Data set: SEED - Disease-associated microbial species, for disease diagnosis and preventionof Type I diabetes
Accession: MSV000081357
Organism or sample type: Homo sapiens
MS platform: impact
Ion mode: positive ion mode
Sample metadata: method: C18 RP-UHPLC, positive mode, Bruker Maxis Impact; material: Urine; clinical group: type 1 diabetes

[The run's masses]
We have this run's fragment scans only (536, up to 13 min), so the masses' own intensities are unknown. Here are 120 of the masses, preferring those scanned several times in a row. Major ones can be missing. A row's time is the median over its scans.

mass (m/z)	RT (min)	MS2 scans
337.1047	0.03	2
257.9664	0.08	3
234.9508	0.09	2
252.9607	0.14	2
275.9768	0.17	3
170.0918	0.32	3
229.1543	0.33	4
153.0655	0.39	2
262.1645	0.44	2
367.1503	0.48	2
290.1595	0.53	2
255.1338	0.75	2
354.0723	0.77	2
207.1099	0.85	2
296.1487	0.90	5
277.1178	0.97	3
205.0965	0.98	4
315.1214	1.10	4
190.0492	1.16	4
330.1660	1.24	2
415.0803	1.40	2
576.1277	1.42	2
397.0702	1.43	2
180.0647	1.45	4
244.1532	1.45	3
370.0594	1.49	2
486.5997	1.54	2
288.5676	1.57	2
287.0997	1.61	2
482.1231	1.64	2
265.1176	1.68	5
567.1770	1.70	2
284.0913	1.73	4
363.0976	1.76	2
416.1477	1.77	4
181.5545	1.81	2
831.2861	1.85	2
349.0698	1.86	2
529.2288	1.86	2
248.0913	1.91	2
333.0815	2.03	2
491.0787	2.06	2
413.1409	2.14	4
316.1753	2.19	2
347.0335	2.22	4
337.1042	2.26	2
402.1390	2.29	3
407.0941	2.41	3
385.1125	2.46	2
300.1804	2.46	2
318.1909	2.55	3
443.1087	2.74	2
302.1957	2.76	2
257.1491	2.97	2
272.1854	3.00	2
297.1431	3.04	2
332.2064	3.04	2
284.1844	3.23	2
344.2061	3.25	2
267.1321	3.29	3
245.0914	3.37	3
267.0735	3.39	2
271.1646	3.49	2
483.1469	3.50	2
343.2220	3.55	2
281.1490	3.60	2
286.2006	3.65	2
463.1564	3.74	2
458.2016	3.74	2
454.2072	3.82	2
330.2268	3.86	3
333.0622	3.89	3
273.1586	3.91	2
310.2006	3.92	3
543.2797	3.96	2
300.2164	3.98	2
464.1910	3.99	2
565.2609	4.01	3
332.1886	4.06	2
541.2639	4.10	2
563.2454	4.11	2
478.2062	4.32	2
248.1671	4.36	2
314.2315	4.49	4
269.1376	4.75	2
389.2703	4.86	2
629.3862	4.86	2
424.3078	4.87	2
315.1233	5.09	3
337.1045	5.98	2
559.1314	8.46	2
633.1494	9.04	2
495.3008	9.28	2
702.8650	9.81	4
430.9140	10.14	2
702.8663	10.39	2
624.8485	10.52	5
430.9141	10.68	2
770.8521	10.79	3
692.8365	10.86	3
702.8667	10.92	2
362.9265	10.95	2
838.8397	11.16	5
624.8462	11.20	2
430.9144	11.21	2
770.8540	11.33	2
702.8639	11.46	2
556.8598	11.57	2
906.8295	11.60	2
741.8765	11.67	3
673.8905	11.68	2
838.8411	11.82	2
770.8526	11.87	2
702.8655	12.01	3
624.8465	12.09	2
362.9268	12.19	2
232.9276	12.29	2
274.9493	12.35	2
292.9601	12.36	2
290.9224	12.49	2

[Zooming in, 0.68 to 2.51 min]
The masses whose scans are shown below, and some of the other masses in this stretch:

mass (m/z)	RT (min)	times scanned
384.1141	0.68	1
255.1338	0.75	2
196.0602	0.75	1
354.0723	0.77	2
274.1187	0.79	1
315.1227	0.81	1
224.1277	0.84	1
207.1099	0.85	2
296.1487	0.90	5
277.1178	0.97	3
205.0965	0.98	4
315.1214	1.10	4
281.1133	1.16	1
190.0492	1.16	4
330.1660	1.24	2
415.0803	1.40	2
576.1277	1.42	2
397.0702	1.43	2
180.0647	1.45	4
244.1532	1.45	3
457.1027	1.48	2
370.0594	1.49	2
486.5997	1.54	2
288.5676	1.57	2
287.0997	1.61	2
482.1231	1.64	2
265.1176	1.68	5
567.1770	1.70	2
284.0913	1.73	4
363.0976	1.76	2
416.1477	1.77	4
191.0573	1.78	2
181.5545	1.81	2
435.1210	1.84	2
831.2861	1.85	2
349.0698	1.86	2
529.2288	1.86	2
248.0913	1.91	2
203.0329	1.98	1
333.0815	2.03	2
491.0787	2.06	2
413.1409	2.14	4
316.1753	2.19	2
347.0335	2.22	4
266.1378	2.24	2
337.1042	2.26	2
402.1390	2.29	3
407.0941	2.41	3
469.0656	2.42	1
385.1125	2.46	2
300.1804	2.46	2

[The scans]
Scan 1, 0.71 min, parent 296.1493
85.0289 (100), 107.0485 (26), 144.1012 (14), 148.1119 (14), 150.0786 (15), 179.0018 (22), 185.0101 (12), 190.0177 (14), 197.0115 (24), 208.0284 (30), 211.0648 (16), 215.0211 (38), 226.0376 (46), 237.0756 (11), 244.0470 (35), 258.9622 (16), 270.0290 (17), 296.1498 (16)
C15H22NO5+; most likely C15H21NO5 as [M+H]+. No structure assigned. Much of the strong signal is not assigned to this ion.

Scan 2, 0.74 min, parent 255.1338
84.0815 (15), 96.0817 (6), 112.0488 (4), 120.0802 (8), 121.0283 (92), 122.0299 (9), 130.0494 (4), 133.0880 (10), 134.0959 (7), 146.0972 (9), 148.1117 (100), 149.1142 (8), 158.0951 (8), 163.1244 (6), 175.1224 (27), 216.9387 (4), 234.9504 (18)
C12H19N2O4+; most likely C12H18N2O4 as [M+H]+. No structure assigned.
Peak formulas, by exact mass:
84.0815 C5H10N+
120.0802 C8H10N+
121.0283 C7H5O2+
130.0494 C5H8NO3+
133.0880 C9H11N+•
134.0959 C9H12N+
148.1117 C10H14N+
158.0951 C11H12N+
175.1224 C11H15N2+ loss of CH4O4

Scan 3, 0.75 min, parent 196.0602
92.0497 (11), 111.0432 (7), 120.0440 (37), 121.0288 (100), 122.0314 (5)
C9H10NO4+; most likely C9H9NO4 as [M+H]+. No structure assigned. A better scan would help confirm this.
Candidates for C9H9NO4 [M+H]+, with the chance of each:
4-Hydroxyhippuric acid, O=C(O)CNC(=O)c1ccc(O)cc1 0.09
salamidacetic acid, NC(=O)c1ccccc1OCC(=O)O 0.08
m-Hydroxyhippuric acid, O=C(O)CNC(=O)c1cccc(O)c1 0.05
none of these 0.78
Peak formulas, by exact mass:
92.0497 C6H6N+
111.0432 C6H7O2+ loss of C3H3NO2
120.0440 C7H6NO+ loss of C2H4O3
121.0288 C7H5O2+ loss of C2H5NO2

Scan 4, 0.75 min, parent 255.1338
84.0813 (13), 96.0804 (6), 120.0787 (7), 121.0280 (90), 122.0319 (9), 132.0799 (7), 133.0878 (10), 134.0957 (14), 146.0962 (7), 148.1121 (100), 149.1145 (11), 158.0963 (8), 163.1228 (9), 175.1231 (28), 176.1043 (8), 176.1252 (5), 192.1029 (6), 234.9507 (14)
C12H19N2O4+; most likely C12H18N2O4 as [M+H]+. No structure assigned.
Peak formulas, by exact mass:
84.0813 C5H10N+
96.0804 C6H10N+
121.0280 C7H5O2+
132.0799 C9H10N+
133.0878 C9H11N+•
134.0957 C9H12N+
146.0962 C10H12N+
148.1121 C10H14N+
158.0963 C11H12N+
163.1228 C10H15N2+ loss of C2H4O4
175.1231 C11H15N2+ loss of CH4O4

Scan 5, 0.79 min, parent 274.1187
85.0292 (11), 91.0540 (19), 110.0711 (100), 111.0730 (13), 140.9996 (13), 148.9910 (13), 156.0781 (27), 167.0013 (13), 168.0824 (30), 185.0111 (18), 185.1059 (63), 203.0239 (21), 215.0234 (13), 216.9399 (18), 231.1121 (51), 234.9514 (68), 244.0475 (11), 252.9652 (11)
[M+H]+ of C14H15N3O3; best candidate, uncertain: O=C(Cc1ccccc1)NC(Cc1cnc[nH]1)C(=O)O.

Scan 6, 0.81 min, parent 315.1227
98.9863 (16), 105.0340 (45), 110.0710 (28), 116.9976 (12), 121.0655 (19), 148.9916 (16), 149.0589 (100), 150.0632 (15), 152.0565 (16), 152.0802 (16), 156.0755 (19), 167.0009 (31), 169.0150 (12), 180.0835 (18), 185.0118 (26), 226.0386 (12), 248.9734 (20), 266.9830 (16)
Best ion formula, uncertain: C18H19O5+. A better scan would help confirm this. Much of the strong signal is not assigned to this ion.

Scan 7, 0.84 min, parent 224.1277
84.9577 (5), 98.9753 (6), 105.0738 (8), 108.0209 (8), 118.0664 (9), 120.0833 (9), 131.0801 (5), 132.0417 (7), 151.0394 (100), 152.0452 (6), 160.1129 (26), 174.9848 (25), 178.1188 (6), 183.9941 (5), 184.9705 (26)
The ion is C12H18NO3+.
Peak formulas, by exact mass:
151.0394 C8H7O3+ loss of C4H11N

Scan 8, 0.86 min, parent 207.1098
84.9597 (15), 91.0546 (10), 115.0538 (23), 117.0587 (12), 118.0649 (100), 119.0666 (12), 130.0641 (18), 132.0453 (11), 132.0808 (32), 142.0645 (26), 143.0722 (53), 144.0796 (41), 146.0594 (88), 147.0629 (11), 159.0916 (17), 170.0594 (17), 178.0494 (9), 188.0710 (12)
Best ion formula, uncertain: C9H16N2NaO2+. Another ion of the same compound would help confirm this. Much of the strong signal is not assigned to this ion.

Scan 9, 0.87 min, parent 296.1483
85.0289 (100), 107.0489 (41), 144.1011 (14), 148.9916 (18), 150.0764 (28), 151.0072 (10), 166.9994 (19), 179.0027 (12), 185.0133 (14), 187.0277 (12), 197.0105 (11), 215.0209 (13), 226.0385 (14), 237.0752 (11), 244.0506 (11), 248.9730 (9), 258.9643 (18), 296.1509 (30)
C15H22NO5+; most likely C15H21NO5 as [M+H]+. No structure assigned.
Candidates for C15H21NO5 [M+H]+, with the chance of each:
4-hydroxyphenylacetoylcarnitine, C[N+](C)(C)CC(CC(=O)[O-])OC(=O)Cc1ccc(O)cc1 0.48
C[N+](C)(C)CC(CC(=O)[O-])OC(=O)Cc1cccc(O)c1 (in silico) 0.04
none of these 0.48
Peak formulas, by exact mass:
85.0289 C4H5O2+
107.0489 C7H7O+
144.1011 C7H14NO2+
150.0764 C5H12NO4+
237.0752 C12H13O5+ loss of C3H9N
296.1509 precursor

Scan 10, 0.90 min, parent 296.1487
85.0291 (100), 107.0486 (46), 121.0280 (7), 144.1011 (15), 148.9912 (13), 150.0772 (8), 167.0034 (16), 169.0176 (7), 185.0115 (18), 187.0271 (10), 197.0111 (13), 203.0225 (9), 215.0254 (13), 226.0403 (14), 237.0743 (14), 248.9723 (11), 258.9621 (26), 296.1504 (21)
C15H22NO5+; most likely C15H21NO5 as [M+H]+. No structure assigned.
Candidates for C15H21NO5 [M+H]+, with the chance of each:
4-hydroxyphenylacetoylcarnitine, C[N+](C)(C)CC(CC(=O)[O-])OC(=O)Cc1ccc(O)cc1 0.48
C[N+](C)(C)CC(CC(=O)[O-])OC(=O)Cc1cccc(O)c1 (in silico) 0.04
none of these 0.48
Peak formulas, by exact mass:
85.0291 C4H5O2+
107.0486 C7H7O+
121.0280 C7H5O2+
144.1011 C7H14NO2+
237.0743 C12H13O5+ loss of C3H9N
296.1504 precursor

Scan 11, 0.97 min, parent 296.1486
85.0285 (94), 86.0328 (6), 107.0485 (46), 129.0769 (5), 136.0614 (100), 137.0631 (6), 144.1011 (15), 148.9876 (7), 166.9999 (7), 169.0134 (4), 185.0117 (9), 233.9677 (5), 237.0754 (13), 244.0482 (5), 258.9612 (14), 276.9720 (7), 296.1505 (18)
C15H22NO5+; most likely C15H21NO5 as [M+H]+. No structure assigned. A better scan would help confirm this.
Peak formulas, by exact mass:
85.0285 C4H5O2+
107.0485 C7H7O+
144.1011 C7H14NO2+
169.0134 C7H5O5+
237.0754 C12H13O5+ loss of C3H9N
296.1505 precursor

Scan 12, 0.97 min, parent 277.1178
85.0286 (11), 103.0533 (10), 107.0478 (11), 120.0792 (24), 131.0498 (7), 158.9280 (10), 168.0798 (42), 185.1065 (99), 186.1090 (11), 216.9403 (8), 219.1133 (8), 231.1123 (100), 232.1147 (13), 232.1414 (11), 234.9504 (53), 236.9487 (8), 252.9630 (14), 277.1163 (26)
Best ion formula, uncertain: C14H17N2O4+. A better scan would help confirm this.
Peak formulas, by exact mass:
85.0286 C4H5O2+
103.0533 C8H7+
168.0798 C12H10N+
185.1065 C12H13N2+ loss of C2H4O4
231.1123 C13H15N2O2+ loss of CH2O2
277.1163 precursor

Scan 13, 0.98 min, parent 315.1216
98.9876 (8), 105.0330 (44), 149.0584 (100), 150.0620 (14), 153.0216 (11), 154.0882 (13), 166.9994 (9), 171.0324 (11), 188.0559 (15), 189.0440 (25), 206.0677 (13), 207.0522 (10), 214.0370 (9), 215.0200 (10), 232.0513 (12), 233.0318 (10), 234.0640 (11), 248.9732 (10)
[M+H]+ of C18H18O5; best candidate, uncertain: Diethylene glycol dibenzoate, O=C(OCCOCCOC(=O)c1ccccc1)c1ccccc1.
Candidates for C18H18O5 [M+H]+, with the chance of each:
Diethylene glycol dibenzoate, O=C(OCCOCCOC(=O)c1ccccc1)c1ccccc1 0.67
none of these 0.33
Peak formulas, by exact mass:
105.0330 C7H5O+
149.0584 C9H9O2+

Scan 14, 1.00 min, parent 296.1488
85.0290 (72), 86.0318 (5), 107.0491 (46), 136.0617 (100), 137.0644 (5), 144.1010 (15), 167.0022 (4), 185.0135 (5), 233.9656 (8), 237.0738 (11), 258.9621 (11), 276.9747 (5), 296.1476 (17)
C15H22NO5+; most likely C15H21NO5 as [M+H]+. No structure assigned. A better scan would help confirm this.
Candidates for C15H21NO5 [M+H]+, with the chance of each:
4-hydroxyphenylacetoylcarnitine, C[N+](C)(C)CC(CC(=O)[O-])OC(=O)Cc1ccc(O)cc1 0.43
C[N+](C)(C)CC(CC(=O)[O-])OC(=O)Cc1cccc(O)c1 (in silico) 0.04
none of these 0.53
Peak formulas, by exact mass:
85.0290 C4H5O2+
107.0491 C7H7O+
144.1010 C7H14NO2+
237.0738 C12H13O5+ loss of C3H9N
296.1476 precursor

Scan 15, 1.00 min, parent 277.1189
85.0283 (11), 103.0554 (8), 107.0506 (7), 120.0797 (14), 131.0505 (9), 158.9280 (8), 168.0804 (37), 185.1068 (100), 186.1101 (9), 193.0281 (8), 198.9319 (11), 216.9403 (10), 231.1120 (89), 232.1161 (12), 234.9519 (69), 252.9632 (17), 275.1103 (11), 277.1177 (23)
Best ion formula, uncertain: C14H17N2O4+. A better scan would help confirm this.
Peak formulas, by exact mass:
85.0283 C4H5O2+
120.0797 C8H10N+
168.0804 C12H10N+
185.1068 C12H13N2+ loss of C2H4O4
231.1120 C13H15N2O2+ loss of CH2O2

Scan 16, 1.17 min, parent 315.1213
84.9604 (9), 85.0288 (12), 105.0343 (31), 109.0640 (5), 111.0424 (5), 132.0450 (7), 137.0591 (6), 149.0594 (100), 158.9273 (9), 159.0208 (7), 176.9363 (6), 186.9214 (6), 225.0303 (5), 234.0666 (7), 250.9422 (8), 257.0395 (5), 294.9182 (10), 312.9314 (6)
[M+H]+ of C18H18O5; best candidate, uncertain: Diethylene glycol dibenzoate, O=C(OCCOCCOC(=O)c1ccccc1)c1ccccc1.
Candidates for C18H18O5 [M+H]+, with the chance of each:
Diethylene glycol dibenzoate, O=C(OCCOCCOC(=O)c1ccccc1)c1ccccc1 0.70
none of these 0.30
Peak formulas, by exact mass:
85.0288 C4H5O2+
109.0640 C7H9O+
137.0591 C8H9O2+
149.0594 C9H9O2+

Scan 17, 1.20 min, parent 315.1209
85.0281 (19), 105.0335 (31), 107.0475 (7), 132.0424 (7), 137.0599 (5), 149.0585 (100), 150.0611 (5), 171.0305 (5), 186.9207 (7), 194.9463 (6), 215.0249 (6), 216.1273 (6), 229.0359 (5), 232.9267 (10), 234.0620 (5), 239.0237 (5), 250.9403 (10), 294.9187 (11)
[M+H]+ of C18H18O5; best candidate, uncertain: Diethylene glycol dibenzoate, O=C(OCCOCCOC(=O)c1ccccc1)c1ccccc1.
Candidates for C18H18O5 [M+H]+, with the chance of each:
Diethylene glycol dibenzoate, O=C(OCCOCCOC(=O)c1ccccc1)c1ccccc1 0.60
none of these 0.40
Peak formulas, by exact mass:
85.0281 C4H5O2+
105.0335 C7H5O+
137.0599 C8H9O2+
149.0585 C9H9O2+

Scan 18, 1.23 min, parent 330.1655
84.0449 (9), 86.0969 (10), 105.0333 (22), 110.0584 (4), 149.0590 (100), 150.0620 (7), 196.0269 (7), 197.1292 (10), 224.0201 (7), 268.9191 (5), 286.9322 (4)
Small ions: 86.0969 C5H12N+, 84.0449 C4H6NO+. No formula scored well. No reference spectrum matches.

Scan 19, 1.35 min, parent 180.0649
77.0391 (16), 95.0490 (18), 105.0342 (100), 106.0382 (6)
The ion is C9H10NO3+. A better scan would help confirm this.

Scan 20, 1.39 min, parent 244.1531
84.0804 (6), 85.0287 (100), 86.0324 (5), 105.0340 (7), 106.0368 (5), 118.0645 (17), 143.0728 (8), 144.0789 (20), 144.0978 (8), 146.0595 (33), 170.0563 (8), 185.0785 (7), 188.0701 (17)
The ion is C12H22NO4+. Class: Fatty Acyls. A better scan would help confirm this.
Peak formulas, by exact mass:
84.0804 C5H10N+
85.0287 C4H5O2+
105.0340 C7H5O+
118.0645 C8H8N+
146.0595 C9H8NO+

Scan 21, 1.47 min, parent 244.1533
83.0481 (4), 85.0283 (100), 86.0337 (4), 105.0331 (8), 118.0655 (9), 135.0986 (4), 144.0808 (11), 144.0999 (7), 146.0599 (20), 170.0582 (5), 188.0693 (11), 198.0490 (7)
The ion is C12H22NO4+. Class: Fatty Acyls. A better scan would help confirm this.
Peak formulas, by exact mass:
83.0481 C5H7O+
85.0283 C4H5O2+
105.0331 C7H5O+
118.0655 C8H8N+
144.0808 C10H10N+
146.0599 C9H8NO+

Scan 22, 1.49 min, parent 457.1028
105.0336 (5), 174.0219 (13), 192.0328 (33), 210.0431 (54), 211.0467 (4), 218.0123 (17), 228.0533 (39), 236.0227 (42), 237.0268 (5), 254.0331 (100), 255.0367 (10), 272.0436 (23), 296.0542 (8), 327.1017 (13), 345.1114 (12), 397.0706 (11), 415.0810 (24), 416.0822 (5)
Tentative formulas, best first: C20H22N2NaO7S+ 0.21. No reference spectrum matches.

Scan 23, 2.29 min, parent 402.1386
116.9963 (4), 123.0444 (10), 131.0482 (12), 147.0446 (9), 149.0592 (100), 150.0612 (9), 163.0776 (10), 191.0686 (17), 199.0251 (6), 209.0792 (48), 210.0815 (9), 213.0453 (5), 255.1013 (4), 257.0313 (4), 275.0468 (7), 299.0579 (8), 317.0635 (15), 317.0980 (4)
C17H24NO10+; most likely C17H20O10 as [M+NH4]+. No structure assigned.
Candidates for C17H20O10 [M+NH4]+, with the chance of each:
O=C1CCC(Cc2ccc(O)c(OC3OC(C(=O)O)C(O)C(O)C3O)c2)O1 0.18
O=C1CCC(Cc2ccc(OC3OC(C(=O)O)C(O)C(O)C3O)c(O)c2)O1 0.10
none of these 0.72
Peak formulas, by exact mass:
123.0444 C7H7O2+
131.0482 C9H7O+
149.0592 C9H9O2+
209.0792 C11H13O4+
255.1013 C16H15O3+
317.0635 C16H13O7+

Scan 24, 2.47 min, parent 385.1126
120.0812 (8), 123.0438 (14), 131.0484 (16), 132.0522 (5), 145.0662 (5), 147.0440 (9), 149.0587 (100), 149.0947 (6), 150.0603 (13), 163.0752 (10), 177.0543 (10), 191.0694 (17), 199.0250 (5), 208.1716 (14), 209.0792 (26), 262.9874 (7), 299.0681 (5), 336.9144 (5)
The ion is C17H21O10+.
Peak formulas, by exact mass:
123.0438 C7H7O2+
131.0484 C9H7O+
147.0440 C9H7O2+
149.0587 C9H9O2+
149.0947 C10H13O+
163.0752 C10H11O2+
177.0543 C10H9O3+
191.0694 C11H11O3+
209.0792 C11H13O4+

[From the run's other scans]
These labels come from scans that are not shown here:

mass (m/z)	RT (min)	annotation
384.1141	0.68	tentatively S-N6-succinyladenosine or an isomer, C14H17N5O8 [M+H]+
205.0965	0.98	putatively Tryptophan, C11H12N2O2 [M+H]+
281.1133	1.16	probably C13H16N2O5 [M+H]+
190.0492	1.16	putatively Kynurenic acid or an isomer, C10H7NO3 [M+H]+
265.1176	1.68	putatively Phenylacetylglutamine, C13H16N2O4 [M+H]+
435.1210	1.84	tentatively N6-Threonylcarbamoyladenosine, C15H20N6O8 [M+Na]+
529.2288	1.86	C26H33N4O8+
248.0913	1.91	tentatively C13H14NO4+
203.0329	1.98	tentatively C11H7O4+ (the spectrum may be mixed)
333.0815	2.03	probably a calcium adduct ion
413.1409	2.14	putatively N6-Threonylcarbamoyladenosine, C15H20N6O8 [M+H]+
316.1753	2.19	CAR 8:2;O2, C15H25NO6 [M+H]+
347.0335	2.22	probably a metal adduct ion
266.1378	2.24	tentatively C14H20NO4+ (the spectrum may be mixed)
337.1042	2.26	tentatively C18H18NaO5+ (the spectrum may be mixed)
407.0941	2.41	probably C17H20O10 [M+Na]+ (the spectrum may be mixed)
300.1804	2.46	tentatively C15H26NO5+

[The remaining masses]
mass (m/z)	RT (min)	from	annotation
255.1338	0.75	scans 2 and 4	probably C12H18N2O4 [M+H]+
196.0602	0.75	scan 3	probably C9H9NO4 [M+H]+
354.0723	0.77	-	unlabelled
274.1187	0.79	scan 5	tentatively O=C(Cc1ccccc1)NC(Cc1cnc[nH]1)C(=O)O, C14H15N3O3 [M+H]+
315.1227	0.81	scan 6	tentatively C18H19O5+ (the spectrum may be mixed)
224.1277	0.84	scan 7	C12H18NO3+
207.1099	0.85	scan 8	tentatively C9H16N2NaO2+ (the spectrum may be mixed)
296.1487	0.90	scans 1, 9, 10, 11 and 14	probably C15H21NO5 [M+H]+ (the spectrum may be mixed)
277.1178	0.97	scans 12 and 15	tentatively C14H17N2O4+
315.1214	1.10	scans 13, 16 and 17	tentatively Diethylene glycol dibenzoate, C18H18O5 [M+H]+, usually a lab contaminant
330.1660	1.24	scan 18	unlabelled
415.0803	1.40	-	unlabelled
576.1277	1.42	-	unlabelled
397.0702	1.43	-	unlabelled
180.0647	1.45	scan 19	probably C9H10NO3+
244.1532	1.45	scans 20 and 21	probably C12H22NO4+
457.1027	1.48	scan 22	unlabelled
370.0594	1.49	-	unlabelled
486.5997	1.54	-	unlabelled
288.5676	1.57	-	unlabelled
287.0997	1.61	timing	probably [M+Na]+ of the molecule that gives 265.1176 (putatively Phenylacetylglutamine)
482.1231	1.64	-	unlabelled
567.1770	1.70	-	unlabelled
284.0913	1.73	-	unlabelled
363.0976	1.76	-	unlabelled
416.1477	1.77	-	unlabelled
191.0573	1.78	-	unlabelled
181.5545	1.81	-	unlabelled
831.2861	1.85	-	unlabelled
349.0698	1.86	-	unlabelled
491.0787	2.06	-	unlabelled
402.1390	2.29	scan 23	probably C17H20O10 [M+NH4]+
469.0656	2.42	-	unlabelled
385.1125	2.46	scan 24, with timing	probably [M+H]+ of the molecule that gives 407.0941 (C17H20O10)

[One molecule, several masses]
- At 1.68 min, 2 masses probably come from one molecule, putatively Phenylacetylglutamine (C13H16N2O4): 265.1176 [M+H]+ and 287.0997 [M+Na]+.
- At 2.41 min, 2 masses probably come from one molecule, C17H20O10: 407.0941 [M+Na]+ and 385.1125 [M+H]+.